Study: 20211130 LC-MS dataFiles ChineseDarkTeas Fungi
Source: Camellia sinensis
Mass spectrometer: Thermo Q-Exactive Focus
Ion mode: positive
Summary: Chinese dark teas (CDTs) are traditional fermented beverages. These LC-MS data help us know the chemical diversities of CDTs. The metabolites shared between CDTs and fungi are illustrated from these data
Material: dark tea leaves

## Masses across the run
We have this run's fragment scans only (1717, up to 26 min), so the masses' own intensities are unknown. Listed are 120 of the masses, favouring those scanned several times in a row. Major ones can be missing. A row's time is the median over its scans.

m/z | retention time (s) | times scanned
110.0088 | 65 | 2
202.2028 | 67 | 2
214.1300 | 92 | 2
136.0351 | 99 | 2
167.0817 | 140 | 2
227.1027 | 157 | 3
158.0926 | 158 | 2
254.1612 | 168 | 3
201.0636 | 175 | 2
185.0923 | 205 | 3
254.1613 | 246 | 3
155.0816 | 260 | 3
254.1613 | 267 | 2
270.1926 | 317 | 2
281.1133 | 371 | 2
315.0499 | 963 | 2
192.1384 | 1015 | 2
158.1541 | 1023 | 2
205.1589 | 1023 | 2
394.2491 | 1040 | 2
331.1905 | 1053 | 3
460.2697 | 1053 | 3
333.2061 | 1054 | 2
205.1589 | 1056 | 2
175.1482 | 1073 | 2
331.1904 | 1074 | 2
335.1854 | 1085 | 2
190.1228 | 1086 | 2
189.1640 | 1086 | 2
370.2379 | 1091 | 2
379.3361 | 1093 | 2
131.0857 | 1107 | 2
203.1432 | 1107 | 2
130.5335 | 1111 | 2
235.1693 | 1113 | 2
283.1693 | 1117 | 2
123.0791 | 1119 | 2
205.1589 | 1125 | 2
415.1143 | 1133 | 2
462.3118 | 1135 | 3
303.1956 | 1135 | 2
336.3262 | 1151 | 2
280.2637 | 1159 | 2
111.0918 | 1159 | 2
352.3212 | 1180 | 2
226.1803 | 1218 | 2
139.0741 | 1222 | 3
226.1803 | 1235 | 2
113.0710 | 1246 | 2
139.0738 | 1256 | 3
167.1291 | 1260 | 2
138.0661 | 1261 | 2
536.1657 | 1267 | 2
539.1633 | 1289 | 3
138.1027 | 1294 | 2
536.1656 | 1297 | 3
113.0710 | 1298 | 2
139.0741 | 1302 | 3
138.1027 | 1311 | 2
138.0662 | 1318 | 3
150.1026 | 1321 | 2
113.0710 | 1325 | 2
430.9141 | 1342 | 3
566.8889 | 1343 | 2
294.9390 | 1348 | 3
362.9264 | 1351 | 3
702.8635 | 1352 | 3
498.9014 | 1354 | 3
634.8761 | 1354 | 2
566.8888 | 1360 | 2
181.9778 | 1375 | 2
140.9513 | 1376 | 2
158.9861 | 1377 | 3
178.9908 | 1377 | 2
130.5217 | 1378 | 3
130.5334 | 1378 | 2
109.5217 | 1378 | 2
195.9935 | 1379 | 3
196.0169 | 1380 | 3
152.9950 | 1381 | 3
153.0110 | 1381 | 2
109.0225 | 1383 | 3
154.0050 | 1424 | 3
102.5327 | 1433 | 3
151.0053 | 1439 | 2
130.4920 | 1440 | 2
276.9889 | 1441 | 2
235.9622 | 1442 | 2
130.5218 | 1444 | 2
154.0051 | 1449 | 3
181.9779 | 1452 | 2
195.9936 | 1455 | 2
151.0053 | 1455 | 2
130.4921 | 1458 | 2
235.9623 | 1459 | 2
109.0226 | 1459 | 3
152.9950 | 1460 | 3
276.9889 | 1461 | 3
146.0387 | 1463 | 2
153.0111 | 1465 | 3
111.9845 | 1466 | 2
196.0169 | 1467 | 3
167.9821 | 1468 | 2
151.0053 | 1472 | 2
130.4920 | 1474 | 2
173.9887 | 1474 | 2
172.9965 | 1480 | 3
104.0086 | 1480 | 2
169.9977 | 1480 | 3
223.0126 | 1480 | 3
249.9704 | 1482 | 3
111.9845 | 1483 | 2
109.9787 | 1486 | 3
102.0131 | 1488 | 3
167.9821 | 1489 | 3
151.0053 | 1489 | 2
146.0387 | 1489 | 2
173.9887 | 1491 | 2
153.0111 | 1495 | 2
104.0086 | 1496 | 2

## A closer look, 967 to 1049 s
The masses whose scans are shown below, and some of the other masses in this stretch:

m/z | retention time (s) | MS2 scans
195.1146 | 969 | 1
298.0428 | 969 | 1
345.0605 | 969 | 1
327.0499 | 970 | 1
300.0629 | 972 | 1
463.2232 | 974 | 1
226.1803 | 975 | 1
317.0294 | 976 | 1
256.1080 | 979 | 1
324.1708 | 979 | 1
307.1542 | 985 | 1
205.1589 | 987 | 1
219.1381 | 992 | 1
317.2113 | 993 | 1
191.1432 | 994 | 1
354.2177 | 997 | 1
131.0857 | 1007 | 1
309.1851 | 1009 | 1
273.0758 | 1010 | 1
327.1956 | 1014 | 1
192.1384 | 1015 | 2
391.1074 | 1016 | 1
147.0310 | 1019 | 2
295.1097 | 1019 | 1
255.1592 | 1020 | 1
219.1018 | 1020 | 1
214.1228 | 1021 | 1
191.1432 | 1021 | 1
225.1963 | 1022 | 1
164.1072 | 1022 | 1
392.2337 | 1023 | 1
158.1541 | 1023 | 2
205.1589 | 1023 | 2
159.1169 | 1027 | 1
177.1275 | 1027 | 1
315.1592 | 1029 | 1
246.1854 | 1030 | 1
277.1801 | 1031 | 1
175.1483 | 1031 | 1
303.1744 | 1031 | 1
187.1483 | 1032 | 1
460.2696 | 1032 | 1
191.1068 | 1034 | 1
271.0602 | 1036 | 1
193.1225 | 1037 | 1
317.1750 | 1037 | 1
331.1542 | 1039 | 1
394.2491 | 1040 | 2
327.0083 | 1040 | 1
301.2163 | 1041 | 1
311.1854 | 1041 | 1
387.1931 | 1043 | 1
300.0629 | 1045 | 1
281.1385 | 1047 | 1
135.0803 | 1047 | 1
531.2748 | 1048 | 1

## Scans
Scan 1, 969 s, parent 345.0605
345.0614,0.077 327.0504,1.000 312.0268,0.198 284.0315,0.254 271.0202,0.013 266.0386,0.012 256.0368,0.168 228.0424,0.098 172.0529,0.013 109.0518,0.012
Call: Composition C17H13O8+; not identified further. (p = 1.00).
Assigned peaks: 256.0368: C14H8O5+• | 284.0315: C15H8O6+• | 327.0504: C17H11O7+ loss of H2O | 345.0614: C17H13O8+ precursor

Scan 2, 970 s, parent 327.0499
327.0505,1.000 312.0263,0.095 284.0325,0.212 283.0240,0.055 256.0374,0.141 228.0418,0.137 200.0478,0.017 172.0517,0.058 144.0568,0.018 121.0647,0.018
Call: Ion formula probably C17H11O7+. (p = 0.81).
Assigned peaks: 172.0517: C11H8O2+• | 228.0418: C13H8O4+• | 256.0374: C14H8O5+• | 284.0325: C15H8O6+• | 327.0505: C17H11O7+ precursor

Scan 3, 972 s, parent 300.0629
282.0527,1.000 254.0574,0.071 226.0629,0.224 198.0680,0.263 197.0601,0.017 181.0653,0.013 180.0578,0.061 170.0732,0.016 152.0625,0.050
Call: Neutral losses: H2O to 282.0527, C2H2O3 to 226.0629. Ranked ion formulas (unconfirmed): C12H15NO6P+ 0.86. Top candidate: [M+H]+ of C12H14NO6P. If C12H15NO6P+: assigned ions: 282.0527 C12H13NO5P+, 254.0574 C11H13NO4P+, 226.0629 C10H13NO3P+. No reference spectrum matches.

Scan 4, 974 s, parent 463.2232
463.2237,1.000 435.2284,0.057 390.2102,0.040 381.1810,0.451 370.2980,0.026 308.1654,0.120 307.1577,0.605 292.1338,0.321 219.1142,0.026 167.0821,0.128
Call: Ranked ion formulas (unconfirmed): C27H31N2O5+ 0.63. Top candidate: [M+H]+ of C27H30N2O5. If C27H31N2O5+: fragment formulas: 435.2284 C26H31N2O4+, 381.1810 C22H25N2O4+, 308.1654 C20H22NO2+, 292.1338 C19H18NO2+, 219.1142 C12H15N2O2+, 167.0821 C8H11N2O2+. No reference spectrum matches.

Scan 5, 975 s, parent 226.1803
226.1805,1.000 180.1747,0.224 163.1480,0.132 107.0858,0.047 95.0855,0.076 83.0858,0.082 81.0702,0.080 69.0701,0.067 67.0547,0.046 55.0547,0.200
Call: Composition C13H24NO2+; not identified further. (p = 1.00).
Assigned peaks: 55.0547: C4H7+ | 67.0547: C5H7+ | 69.0701: C5H9+ | 81.0702: C6H9+ | 83.0858: C6H11+ | 95.0855: C7H11+ | 107.0858: C8H11+ | 163.1480: C12H19+ loss of CH5NO2 | 180.1747: C12H22N+ loss of CH2O2 | 226.1805: C13H24NO2+ precursor

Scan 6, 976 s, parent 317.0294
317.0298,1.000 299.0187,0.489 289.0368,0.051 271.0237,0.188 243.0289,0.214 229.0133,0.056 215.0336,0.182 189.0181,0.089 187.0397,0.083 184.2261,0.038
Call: Likely formula C15H8O8 ([M+H]+, ion C15H9O8+). (p = 0.81).
Assigned peaks: 187.0397: C11H7O3+ | 215.0336: C12H7O4+ | 243.0289: C13H7O5+ loss of C2H2O3 | 317.0298: C15H9O8+ precursor

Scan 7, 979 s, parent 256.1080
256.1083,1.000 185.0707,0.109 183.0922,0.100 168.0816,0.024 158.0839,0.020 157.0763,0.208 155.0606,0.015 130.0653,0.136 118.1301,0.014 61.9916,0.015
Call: Likely formula C14H13N3O2 ([M+H]+, ion C14H14N3O2+). (p = 0.96).
Assigned peaks: 130.0653: C9H8N+ | 155.0606: C10H7N2+ | 157.0763: C10H9N2+ loss of C4H5NO2 | 168.0816: C12H10N+ loss of C2H4N2O2 | 183.0922: C12H11N2+ loss of C2H3NO2 | 185.0707: C11H9N2O+ loss of C3H5NO | 256.1083: C14H14N3O2+ precursor
Chance of each structure for C14H13N3O2 [M+H]+: 3-(1H-indol-3-ylmethylidene)-6-methylpiperazine-2,5-dione, CC1NC(=O)C(=Cc2c[nH]c3ccccc23)NC1=O 18% | none of these 82%

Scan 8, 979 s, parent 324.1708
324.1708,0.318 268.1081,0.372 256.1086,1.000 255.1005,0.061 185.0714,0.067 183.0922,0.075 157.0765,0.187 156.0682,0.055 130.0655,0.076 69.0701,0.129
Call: Level 2: neoechinulin A | C19H21N3O2 | [M+H]+ | C=CC(C)(C)c1[nH]c2ccccc2c1C=C1NC(=O)C(C)NC1=O The spectrum does not separate it from C=CC(C)(C)c1[nH]c2ccccc2c1Cc1[nH]c(=O)c(C)nc1O. (Carboxylic acids and derivatives).
Assigned peaks: 69.0701: C5H9+ | 130.0655: C9H8N+ | 157.0765: C10H9N2+ | 183.0922: C12H11N2+ | 185.0714: C11H9N2O+ | 256.1086: C14H14N3O2+ loss of C5H8 | 268.1081: C15H14N3O2+ loss of C4H8 | 324.1708: C19H22N3O2+ precursor

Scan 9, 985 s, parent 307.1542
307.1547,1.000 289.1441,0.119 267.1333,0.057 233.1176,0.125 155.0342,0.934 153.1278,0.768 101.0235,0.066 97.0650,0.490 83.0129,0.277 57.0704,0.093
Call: Composition C17H23O5+; not identified further. (p = 1.00).
Assigned peaks: 57.0704: C4H9+ | 83.0129: C4H3O2+ | 97.0650: C6H9O+ | 101.0235: C4H5O3+ | 153.1278: C10H17O+ | 155.0342: C7H7O4+ | 233.1176: C14H17O3+ loss of C3H6O2 | 289.1441: C17H21O4+ loss of H2O | 307.1547: C17H23O5+ precursor

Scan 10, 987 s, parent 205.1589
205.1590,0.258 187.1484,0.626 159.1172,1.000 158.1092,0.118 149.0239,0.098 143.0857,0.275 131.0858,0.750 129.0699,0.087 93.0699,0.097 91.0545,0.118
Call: Composition C14H21O+; not identified further. (p = 1.00).
Assigned peaks: 91.0545: C7H7+ | 93.0699: C7H9+ | 131.0858: C10H11+ loss of C4H10O | 143.0857: C11H11+ | 158.1092: C12H14+• | 159.1172: C12H15+ loss of C2H6O | 187.1484: C14H19+ loss of H2O | 205.1590: C14H21O+ precursor

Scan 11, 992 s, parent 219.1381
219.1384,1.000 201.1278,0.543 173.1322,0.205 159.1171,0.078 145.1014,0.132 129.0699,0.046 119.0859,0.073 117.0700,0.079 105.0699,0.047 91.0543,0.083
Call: [M+H]+ of C14H18O2; a weak lead is Pterosin B, Cc1cc2c(c(C)c1CCO)C(=O)C(C)C2 or something close to it. (p = 0.62).
Assigned peaks: 91.0543: C7H7+ | 105.0699: C8H9+ | 117.0700: C9H9+ | 119.0859: C9H11+ | 129.0699: C10H9+ loss of C4H10O2 | 145.1014: C11H13+ loss of C3H6O2 | 159.1171: C12H15+ loss of C2H4O2 | 173.1322: C13H17+ loss of CH2O2 | 201.1278: C14H17O+ loss of H2O | 219.1384: C14H19O2+ precursor
Chance of each structure for C14H18O2 [M+H]+: Pterosin B, Cc1cc2c(c(C)c1CCO)C(=O)C(C)C2 45% | 5-ethyl-3-hydroxy-3,8-dimethyl-1,2-dihydroazulen-6-one, CCc1cc2c(c(C)cc1=O)CCC2(C)O 3% | none of these 52%

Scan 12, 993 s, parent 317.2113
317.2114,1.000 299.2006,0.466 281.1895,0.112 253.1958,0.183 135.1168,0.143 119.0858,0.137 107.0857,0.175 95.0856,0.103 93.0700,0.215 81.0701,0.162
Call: Composition C20H29O3+; not identified further. (p = 1.00).
Assigned peaks: 81.0701: C6H9+ | 93.0700: C7H9+ | 95.0856: C7H11+ | 107.0857: C8H11+ | 119.0858: C9H11+ | 135.1168: C10H15+ | 253.1958: C19H25+ loss of CH2O2 + H2O | 299.2006: C20H27O2+ loss of H2O | 317.2114: C20H29O3+ precursor

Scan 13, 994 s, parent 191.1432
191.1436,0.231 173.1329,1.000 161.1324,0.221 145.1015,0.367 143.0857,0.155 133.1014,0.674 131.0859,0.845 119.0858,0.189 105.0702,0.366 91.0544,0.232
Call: Composition C13H19O+; not identified further. (p = 1.00).
Assigned peaks: 91.0544: C7H7+ | 105.0702: C8H9+ loss of C5H10O | 119.0858: C9H11+ loss of C4H8O | 131.0859: C10H11+ loss of C3H8O | 133.1014: C10H13+ loss of C3H6O | 143.0857: C11H11+ | 145.1015: C11H13+ loss of C2H6O | 161.1324: C12H17+ loss of CH2O | 173.1329: C13H17+ loss of H2O | 191.1436: C13H19O+ precursor

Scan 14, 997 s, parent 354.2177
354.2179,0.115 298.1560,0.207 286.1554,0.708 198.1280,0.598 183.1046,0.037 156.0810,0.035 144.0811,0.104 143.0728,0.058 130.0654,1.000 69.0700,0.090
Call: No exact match. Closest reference: Tryprostatin B, CC(C)=CCc1[nH]c2ccccc2c1CC1NC(=O)C2CCCN2C1=O ([M+H]+ 352.2020), shifted by +2.0157 (+H2). Ion C21H28N3O2+, neutral C21H27N3O2. Likely change: two more hydrogens (a reduced form). The formula is firmer than the structure.
Assigned peaks: 69.0700: C5H9+ | 130.0654: C9H8N+ | 156.0810: C11H10N+ | 198.1280: C14H16N+ | 286.1554: C16H20N3O2+ loss of C5H8 | 298.1560: C17H20N3O2+ loss of C4H8 | 354.2179: C21H28N3O2+ precursor

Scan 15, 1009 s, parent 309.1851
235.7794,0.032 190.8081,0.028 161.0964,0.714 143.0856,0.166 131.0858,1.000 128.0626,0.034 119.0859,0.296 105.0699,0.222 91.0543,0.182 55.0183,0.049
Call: Likely formula C21H24O2 ([M+H]+, ion C21H25O2+). (p = 0.70).
Assigned peaks: 55.0183: C3H3O+ | 91.0543: C7H7+ | 105.0699: C8H9+ | 119.0859: C9H11+ | 131.0858: C10H11+ | 143.0856: C11H11+ | 161.0964: C11H13O+

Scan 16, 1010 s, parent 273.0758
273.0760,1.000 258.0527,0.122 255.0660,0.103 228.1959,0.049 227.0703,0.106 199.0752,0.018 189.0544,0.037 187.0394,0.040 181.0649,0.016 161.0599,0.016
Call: [M+H]+ of C15H12O5; a weak lead is Rubrofusarin, COc1cc(O)c2c(O)c3c(=O)cc(C)oc3cc2c1 or something close to it. (p = 0.65). Likely class: Naphthopyrans.
Assigned peaks: 161.0599: C10H9O2+ | 181.0649: C13H9O+ loss of C2H4O4 | 187.0394: C11H7O3+ loss of C4H6O2 | 189.0544: C11H9O3+ loss of C4H4O2 | 199.0752: C13H11O2+ loss of C2H2O3 | 227.0703: C14H11O3+ loss of CH2O2 | 255.0660: C15H11O4+ loss of H2O | 258.0527: C14H10O5+• | 273.0760: C15H13O5+ precursor

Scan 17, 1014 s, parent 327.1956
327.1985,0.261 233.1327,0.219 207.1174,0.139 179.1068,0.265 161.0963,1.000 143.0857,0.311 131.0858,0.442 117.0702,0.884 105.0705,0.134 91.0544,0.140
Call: Composition C21H27O3+; not identified further. (p = 1.00). Likely class: Benzene and substituted derivatives.
Assigned peaks: 91.0544: C7H7+ | 105.0705: C8H9+ | 117.0702: C9H9+ | 131.0858: C10H11+ | 143.0857: C11H11+ | 161.0963: C11H13O+ | 179.1068: C11H15O2+ | 207.1174: C16H15+ | 233.1327: C18H17+ | 327.1985: C21H27O3+ precursor

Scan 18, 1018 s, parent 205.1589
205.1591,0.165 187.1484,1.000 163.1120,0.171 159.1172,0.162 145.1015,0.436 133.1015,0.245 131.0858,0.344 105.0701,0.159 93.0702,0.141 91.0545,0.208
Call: Composition C14H21O+; not identified further. (p = 1.00).
Assigned peaks: 91.0545: C7H7+ | 93.0702: C7H9+ | 105.0701: C8H9+ | 131.0858: C10H11+ loss of C4H10O | 133.1015: C10H13+ loss of C4H8O | 145.1015: C11H13+ loss of C3H8O | 159.1172: C12H15+ loss of C2H6O | 163.1120: C11H15O+ loss of C3H6 | 187.1484: C14H19+ loss of H2O | 205.1591: C14H21O+ precursor
Chance of each structure for C14H22O2 [M+H-H2O]+: 1-[3-(2-hydroxy-2-methylpropyl)phenyl]-2-methylpropan-2-ol, CC(C)(O)Cc1cccc(CC(C)(C)O)c1 6% | 1-[4-(2-hydroxy-2-methylpropyl)phenyl]-2-methylpropan-2-ol, CC(C)(O)Cc1ccc(CC(C)(C)O)cc1 4% | 1-[4-(1-hydroxy-2-methylpropyl)phenyl]-2-methylpropan-1-ol, CC(C)C(O)c1ccc(C(O)C(C)C)cc1 3% | none of these 87%

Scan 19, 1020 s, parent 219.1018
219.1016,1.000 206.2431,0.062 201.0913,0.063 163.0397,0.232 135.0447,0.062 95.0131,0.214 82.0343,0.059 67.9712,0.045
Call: Composition C13H15O3+; not identified further. (p = 0.95).
Assigned peaks: 95.0131: C5H3O2+ | 135.0447: C8H7O2+ loss of C5H8O | 163.0397: C9H7O3+ loss of C4H8 | 201.0913: C13H13O2+ loss of H2O | 219.1016: C13H15O3+ precursor

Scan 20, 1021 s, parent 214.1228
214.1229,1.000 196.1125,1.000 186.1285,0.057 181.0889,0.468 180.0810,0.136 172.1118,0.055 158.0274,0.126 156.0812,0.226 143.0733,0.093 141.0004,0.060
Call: Likely formula C14H15NO ([M+H]+, ion C14H16NO+). (p = 0.85).
Assigned peaks: 156.0812: C11H10N+ loss of C3H6O | 172.1118: C12H14N+ loss of C2H2O | 180.0810: C13H10N+ | 181.0889: C13H11N+• | 186.1285: C13H16N+ loss of CO | 196.1125: C14H14N+ loss of H2O | 214.1229: C14H16NO+ precursor

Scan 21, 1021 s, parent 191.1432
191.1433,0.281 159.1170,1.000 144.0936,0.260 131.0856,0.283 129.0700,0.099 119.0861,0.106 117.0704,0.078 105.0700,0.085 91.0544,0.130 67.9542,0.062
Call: Composition C13H19O+; not identified further. (p = 1.00). Likely class: Benzene and substituted derivatives.
Assigned peaks: 91.0544: C7H7+ | 105.0700: C8H9+ loss of C5H10O | 117.0704: C9H9+ loss of C4H10O | 119.0861: C9H11+ loss of C4H8O | 129.0700: C10H9+ | 131.0856: C10H11+ loss of C3H8O | 144.0936: C11H12+• | 159.1170: C12H15+ loss of CH4O | 191.1433: C13H19O+ precursor

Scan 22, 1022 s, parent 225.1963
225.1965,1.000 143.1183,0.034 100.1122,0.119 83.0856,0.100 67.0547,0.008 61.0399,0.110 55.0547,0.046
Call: Level 2: Dicyclohexylurea | C13H24N2O | [M+H]+ | O=C(NC1CCCCC1)NC1CCCCC1. (Organic acids and derivatives > Organic carbonic acids and derivatives).
Assigned peaks: 55.0547: C4H7+ | 83.0856: C6H11+ | 100.1122: C6H14N+ | 143.1183: C7H15N2O+ loss of C6H10 | 225.1965: C13H25N2O+ precursor

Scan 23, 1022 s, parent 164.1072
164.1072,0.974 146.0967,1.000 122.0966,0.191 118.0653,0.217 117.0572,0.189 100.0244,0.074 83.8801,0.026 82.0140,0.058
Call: Likely formula C10H13NO ([M+H]+, ion C10H14NO+). (p = 0.98).
Assigned peaks: 117.0572: C8H7N+• | 118.0653: C8H8N+ loss of C2H6O | 122.0966: C8H12N+ loss of C2H2O | 146.0967: C10H12N+ loss of H2O | 164.1072: C10H14NO+ precursor

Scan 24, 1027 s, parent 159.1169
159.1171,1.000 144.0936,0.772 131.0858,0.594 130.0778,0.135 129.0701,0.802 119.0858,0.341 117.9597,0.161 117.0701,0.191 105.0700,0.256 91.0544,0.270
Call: Composition C12H15+; not identified further. (p = 1.00).
Assigned peaks: 91.0544: C7H7+ loss of C5H8 | 105.0700: C8H9+ loss of C4H6 | 117.0701: C9H9+ loss of C3H6 | 119.0858: C9H11+ loss of C3H4 | 129.0701: C10H9+ loss of C2H6 | 130.0778: C10H10+• | 131.0858: C10H11+ loss of C2H4 | 144.0936: C11H12+• | 159.1171: C12H15+ precursor

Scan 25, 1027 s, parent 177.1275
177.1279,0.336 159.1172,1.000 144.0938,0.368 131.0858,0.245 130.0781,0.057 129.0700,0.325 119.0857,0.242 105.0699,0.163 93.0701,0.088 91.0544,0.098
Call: Likely formula C12H16O ([M+H]+, ion C12H17O+). (p = 0.72).
Assigned peaks: 91.0544: C7H7+ loss of C5H10O | 93.0701: C7H9+ loss of C5H8O | 105.0699: C8H9+ loss of C4H8O | 119.0857: C9H11+ loss of C3H6O | 129.0700: C10H9+ | 131.0858: C10H11+ loss of C2H6O | 144.0938: C11H12+• | 159.1172: C12H15+ loss of H2O | 177.1279: C12H17O+ precursor

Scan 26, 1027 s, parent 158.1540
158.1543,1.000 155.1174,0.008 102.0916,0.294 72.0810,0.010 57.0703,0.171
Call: Likely formula C9H19NO ([M+H]+, ion C9H20NO+). (p = 0.92).
Assigned peaks: 57.0703: C4H9+ | 102.0916: C5H12NO+ loss of C4H8 | 158.1543: C9H20NO+ precursor
Chance of each structure for C9H19NO [M+H]+: N,N-dibutylformamide, CCCCN(C=O)CCCC 40% | N-tert-butyl-2,2-dimethylpropanamide, CC(C)(C)NC(=O)C(C)(C)C 6% | none of these 54%

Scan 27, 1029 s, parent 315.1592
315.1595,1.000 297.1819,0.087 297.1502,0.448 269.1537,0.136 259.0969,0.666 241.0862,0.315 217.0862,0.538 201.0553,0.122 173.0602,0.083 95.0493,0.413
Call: Composition C19H23O4+; not identified further. (p = 1.00).
Assigned peaks: 95.0493: C6H7O+ | 173.0602: C11H9O2+ | 201.0553: C12H9O3+ | 217.0862: C13H13O3+ loss of C6H10O | 241.0862: C15H13O3+ loss of C4H10O | 259.0969: C15H15O4+ loss of C4H8 | 269.1537: C18H21O2+ loss of CH2O2 | 315.1595: C19H23O4+ precursor
Chance of each structure for C19H22O4 [M+H]+: CC(=O)C=CC1CCc2c(cc(CC=C(C)C)c(O)c2C=O)O1 16% | none of these 84%

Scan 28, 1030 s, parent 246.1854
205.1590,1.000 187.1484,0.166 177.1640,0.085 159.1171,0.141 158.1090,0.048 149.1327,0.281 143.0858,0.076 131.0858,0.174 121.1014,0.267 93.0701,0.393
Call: Composition C16H24NO+; not identified further. (p = 0.93).
Assigned peaks: 93.0701: C7H9+ | 121.1014: C9H13+ | 131.0858: C10H11+ | 143.0858: C11H11+ | 149.1327: C11H17+ loss of C5H7NO | 159.1171: C12H15+ loss of C4H9NO | 177.1640: C13H21+ loss of C3H3NO | 187.1484: C14H19+ loss of C2H5NO | 205.1590: C14H21O+ loss of C2H3N

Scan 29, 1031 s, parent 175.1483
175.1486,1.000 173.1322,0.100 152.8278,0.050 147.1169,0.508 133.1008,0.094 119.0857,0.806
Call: Composition C13H19+; not identified further. (p = 0.99).
Assigned peaks: 119.0857: C9H11+ loss of C4H8 | 133.1008: C10H13+ loss of C3H6 | 147.1169: C11H15+ loss of C2H4 | 175.1486: C13H19+ precursor

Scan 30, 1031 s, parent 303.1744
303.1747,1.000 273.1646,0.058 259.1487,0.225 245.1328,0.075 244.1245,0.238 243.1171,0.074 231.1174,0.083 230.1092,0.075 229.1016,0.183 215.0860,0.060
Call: Composition C22H23O+; not identified further. (p = 0.98).
Assigned peaks: 215.0860: C17H11+ loss of C5H12O | 229.1016: C18H13+ loss of C4H10O | 230.1092: C18H14+• | 231.1174: C18H15+ loss of C4H8O | 243.1171: C19H15+ loss of C3H8O | 244.1245: C19H16+• | 245.1328: C19H17+ loss of C3H6O | 259.1487: C20H19+ loss of C2H4O | 273.1646: C21H21+ loss of CH2O | 303.1747: C22H23O+ precursor

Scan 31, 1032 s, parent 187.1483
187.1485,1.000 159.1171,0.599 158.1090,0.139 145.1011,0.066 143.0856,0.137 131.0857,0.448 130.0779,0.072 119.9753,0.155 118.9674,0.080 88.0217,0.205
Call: Composition C14H19+; not identified further. (p = 0.99).
Assigned peaks: 130.0779: C10H10+• | 131.0857: C10H11+ loss of C4H8 | 143.0856: C11H11+ loss of C3H8 | 145.1011: C11H13+ loss of C3H6 | 158.1090: C12H14+• | 159.1171: C12H15+ loss of C2H4 | 187.1485: C14H19+ precursor

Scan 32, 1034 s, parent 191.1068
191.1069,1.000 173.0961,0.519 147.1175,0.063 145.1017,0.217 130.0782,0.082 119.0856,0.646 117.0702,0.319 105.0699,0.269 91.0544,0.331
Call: Likely formula C12H14O2 ([M+H]+, ion C12H15O2+). (p = 0.85).
Assigned peaks: 91.0544: C7H7+ | 105.0699: C8H9+ loss of C4H6O2 | 117.0702: C9H9+ loss of C3H6O2 | 119.0856: C9H11+ loss of C3H4O2 | 130.0782: C10H10+• | 145.1017: C11H13+ loss of CH2O2 | 147.1175: C11H15+ loss of CO2 | 173.0961: C12H13O+ loss of H2O | 191.1069: C12H15O2+ precursor

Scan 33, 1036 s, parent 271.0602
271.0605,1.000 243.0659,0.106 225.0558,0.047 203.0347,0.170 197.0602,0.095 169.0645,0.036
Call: Composition C15H11O5+; not identified further. (p = 1.00).
Assigned peaks: 169.0645: C12H9O+ | 197.0602: C13H9O2+ loss of C2H2O3 | 203.0347: C11H7O4+ loss of C4H4O | 225.0558: C14H9O3+ loss of CH2O2 | 243.0659: C14H11O4+ loss of CO | 271.0605: C15H11O5+ precursor

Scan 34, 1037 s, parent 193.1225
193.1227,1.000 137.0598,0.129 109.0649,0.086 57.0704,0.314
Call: Likely formula C12H16O2 ([M+H]+, ion C12H17O2+). (p = 0.97). Likely class: Benzene and substituted derivatives.
Assigned peaks: 57.0704: C4H9+ | 109.0649: C7H9O+ loss of C5H8O | 137.0598: C8H9O2+ loss of C4H8 | 193.1227: C12H17O2+ precursor
Chance of each structure for C12H16O2 [M+H]+: 3-tert-butyl-4-methoxybenzaldehyde, COc1ccc(C=O)cc1C(C)(C)C 10% | 5-tert-butyl-2-methoxybenzaldehyde, COc1ccc(C(C)(C)C)cc1C=O 5% | none of these 85%

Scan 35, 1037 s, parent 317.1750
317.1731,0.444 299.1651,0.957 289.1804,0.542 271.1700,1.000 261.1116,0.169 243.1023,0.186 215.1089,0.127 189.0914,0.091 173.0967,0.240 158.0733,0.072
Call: Composition C19H25O4+; not identified further. (p = 1.00).
Assigned peaks: 173.0967: C12H13O+ | 189.0914: C12H13O2+ | 243.1023: C15H15O3+ loss of C4H10O | 271.1700: C18H23O2+ loss of CH2O2 | 289.1804: C18H25O3+ loss of CO | 299.1651: C19H23O3+ loss of H2O | 317.1731: C19H25O4+ precursor
Chance of each structure for C19H24O4 [M+H]+: euroticin H, CCCCCC1(O)Cc2c3c(cc(O)c2C1=O)C=CC(C)(C)O3 9% | CCC(C)C=C(C)C=CC(=O)Cc1cc(O)c(C)c(O)c1C=O 9% | none of these 82%

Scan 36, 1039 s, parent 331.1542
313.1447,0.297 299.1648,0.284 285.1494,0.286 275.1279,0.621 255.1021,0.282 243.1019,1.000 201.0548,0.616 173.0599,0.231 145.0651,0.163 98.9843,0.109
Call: Composition C19H23O5+; not identified further. (p = 0.99).
Assigned peaks: 145.0651: C10H9O+ | 173.0599: C11H9O2+ | 201.0548: C12H9O3+ | 243.1019: C15H15O3+ loss of C4H8O2 | 255.1021: C16H15O3+ loss of C3H8O2 | 275.1279: C16H19O4+ loss of C3H4O | 285.1494: C18H21O3+ loss of CH2O2 | 313.1447: C19H21O4+ loss of H2O

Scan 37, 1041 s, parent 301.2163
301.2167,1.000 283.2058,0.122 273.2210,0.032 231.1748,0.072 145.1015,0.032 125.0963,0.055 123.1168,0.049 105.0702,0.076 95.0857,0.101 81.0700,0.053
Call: Composition C20H29O2+; not identified further. (p = 0.99).
Assigned peaks: 81.0700: C6H9+ | 95.0857: C7H11+ | 105.0702: C8H9+ | 123.1168: C9H15+ | 125.0963: C8H13O+ | 145.1015: C11H13+ | 231.1748: C16H23O+ loss of C4H6O | 273.2210: C19H29O+ loss of CO | 283.2058: C20H27O+ loss of H2O | 301.2167: C20H29O2+ precursor

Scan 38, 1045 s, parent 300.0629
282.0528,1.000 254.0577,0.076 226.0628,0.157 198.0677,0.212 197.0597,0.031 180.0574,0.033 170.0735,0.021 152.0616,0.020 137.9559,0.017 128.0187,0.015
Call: Neutral losses: H2O to 282.0528, C2H2O3 to 226.0628. Ranked ion formulas (unconfirmed): C12H15NO6P+ 0.79; C9H15N3NaO5S+ 0.08. Top candidate: [M+H]+ of C12H14NO6P. If C12H15NO6P+: fragments: 282.0528 C12H13NO5P+, 254.0577 C11H13NO4P+, 226.0628 C10H13NO3P+. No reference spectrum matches.

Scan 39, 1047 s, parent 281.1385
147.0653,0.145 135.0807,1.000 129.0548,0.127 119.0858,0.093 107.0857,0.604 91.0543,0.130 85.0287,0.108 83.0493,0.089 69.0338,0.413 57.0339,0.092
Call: Composition C15H21O5+; not identified further. (p = 1.00).
Assigned peaks: 57.0339: C3H5O+ | 69.0338: C4H5O+ | 83.0493: C5H7O+ | 85.0287: C4H5O2+ | 91.0543: C7H7+ | 107.0857: C8H11+ | 119.0858: C9H11+ | 129.0548: C6H9O3+ | 135.0807: C9H11O+ | 147.0653: C6H11O4+
Chance of each structure for C15H22O6 [M+H-H2O]+: Cc1ccc(C2OC(CO)C(O)C(C(O)CO)O2)cc1C 27% | Cc1ccc(C2OCC(O)C(C(O)C(O)CO)O2)cc1C 9% | Cc1ccc(C2OCC(O)C(C(O)C(O)CO)O2)c(C)c1 7% | none of these 57%

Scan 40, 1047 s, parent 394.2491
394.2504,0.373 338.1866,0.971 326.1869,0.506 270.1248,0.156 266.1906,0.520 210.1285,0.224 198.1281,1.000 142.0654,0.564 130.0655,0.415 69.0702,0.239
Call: Likely formula C24H31N3O2 ([M+H]+, ion C24H32N3O2+). (p = 0.97).
Assigned peaks: 69.0702: C5H9+ | 130.0655: C9H8N+ | 142.0654: C10H8N+ | 198.1281: C14H16N+ | 210.1285: C15H16N+ | 266.1906: C19H24N+ | 270.1248: C15H16N3O2+ | 326.1869: C19H24N3O2+ loss of C5H8 | 338.1866: C20H24N3O2+ loss of C4H8 | 394.2504: C24H32N3O2+ precursor
Chance of each structure for C24H31N3O2 [M+H]+: tardioxopiperazine A, C=CC(C)(C)c1[nH]c2ccc(CC=C(C)C)cc2c1CC1N=C(O)C(C)N=C1O 18% | C=CC(C)(C)c1[nH]c2c(CC=C(C)C)cccc2c1CC1NC(=O)C(C)NC1=O 11% | CC(C)=CCN1c2ccccc2C2(CC=C(C)C)CC3C(=O)NC(C)C(=O)N3C12 3% | none of these 68%

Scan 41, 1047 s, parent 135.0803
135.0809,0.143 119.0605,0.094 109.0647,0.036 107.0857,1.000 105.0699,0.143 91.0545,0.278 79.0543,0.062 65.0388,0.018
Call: Likely formula C9H10O ([M+H]+, ion C9H11O+). (p = 0.96). Likely class: Benzene and substituted derivatives.
Assigned peaks: 79.0543: C6H7+ loss of C3H4O | 91.0545: C7H7+ loss of C2H4O | 105.0699: C8H9+ loss of CH2O | 107.0857: C8H11+ loss of CO | 135.0809: C9H11O+ precursor
Chance of each structure for C9H10O [M+H]+: 3,4-Dimethylbenzaldehyde, Cc1ccc(C=O)cc1C 10% | 2,4-Dimethylbenzaldehyde, Cc1ccc(C=O)c(C)c1 10% | none of these 80%

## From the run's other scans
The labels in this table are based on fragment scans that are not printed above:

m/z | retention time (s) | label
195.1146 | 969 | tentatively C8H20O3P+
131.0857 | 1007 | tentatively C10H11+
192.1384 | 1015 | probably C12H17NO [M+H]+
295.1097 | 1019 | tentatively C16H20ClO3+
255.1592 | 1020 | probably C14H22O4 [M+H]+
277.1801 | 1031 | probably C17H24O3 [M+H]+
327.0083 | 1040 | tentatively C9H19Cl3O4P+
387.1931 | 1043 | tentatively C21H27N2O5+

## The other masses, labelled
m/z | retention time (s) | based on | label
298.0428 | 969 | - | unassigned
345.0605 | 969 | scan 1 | C17H13O8+
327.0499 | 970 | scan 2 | tentatively C17H11O7+
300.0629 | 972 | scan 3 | unassigned
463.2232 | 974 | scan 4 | unassigned
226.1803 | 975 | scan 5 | C13H24NO2+
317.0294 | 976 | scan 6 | probably C15H8O8 [M+H]+
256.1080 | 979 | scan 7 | probably C14H13N3O2 [M+H]+
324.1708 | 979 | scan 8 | putatively neoechinulin A or an isomer, C19H21N3O2 [M+H]+
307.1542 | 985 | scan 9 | C17H23O5+
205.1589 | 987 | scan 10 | C14H21O+
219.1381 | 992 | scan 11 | tentatively Pterosin B or an isomer, C14H18O2 [M+H]+
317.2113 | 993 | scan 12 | C20H29O3+
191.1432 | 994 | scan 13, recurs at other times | C13H19O+ (perhaps background, or a peak's tail)
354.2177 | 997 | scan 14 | probably C21H27N3O2 [M+H]+
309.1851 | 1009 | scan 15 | probably C21H24O2 [M+H]+
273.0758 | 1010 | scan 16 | tentatively Rubrofusarin or an isomer, C15H12O5 [M+H]+
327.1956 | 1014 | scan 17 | C21H27O3+
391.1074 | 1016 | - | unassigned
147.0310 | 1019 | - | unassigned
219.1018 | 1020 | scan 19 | C13H15O3+
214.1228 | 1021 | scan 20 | probably C14H15NO [M+H]+
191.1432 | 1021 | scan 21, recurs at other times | C13H19O+ (perhaps background, or a peak's tail)
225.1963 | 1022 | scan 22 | putatively Dicyclohexylurea, C13H24N2O [M+H]+, usually a lab contaminant
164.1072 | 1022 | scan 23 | probably C10H13NO [M+H]+
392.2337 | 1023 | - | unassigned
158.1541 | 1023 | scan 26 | probably C9H19NO [M+H]+
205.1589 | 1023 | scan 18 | C14H21O+
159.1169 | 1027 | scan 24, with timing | probably [M+H-H2O]+ of the molecule that gives 177.1275 (C12H16O)
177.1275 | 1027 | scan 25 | probably C12H16O [M+H]+
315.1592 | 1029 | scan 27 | C19H23O4+
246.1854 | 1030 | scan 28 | C16H24NO+
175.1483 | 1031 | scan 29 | C13H19+
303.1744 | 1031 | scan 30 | C22H23O+
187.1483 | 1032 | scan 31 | C14H19+
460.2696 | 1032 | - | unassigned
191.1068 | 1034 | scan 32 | probably C12H14O2 [M+H]+
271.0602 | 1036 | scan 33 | C15H11O5+
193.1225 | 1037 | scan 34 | probably C12H16O2 [M+H]+
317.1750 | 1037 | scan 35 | C19H25O4+
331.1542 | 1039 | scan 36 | C19H23O5+
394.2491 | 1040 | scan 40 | probably C24H31N3O2 [M+H]+
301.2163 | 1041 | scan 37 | C20H29O2+
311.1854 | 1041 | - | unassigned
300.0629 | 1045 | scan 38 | unassigned
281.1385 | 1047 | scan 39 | C15H21O5+
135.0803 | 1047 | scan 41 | probably C9H10O [M+H]+
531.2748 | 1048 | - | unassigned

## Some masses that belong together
- At 1027 s, 2 masses probably come from one molecule, C12H16O: 177.1275 [M+H]+ and 159.1169 [M+H-H2O]+.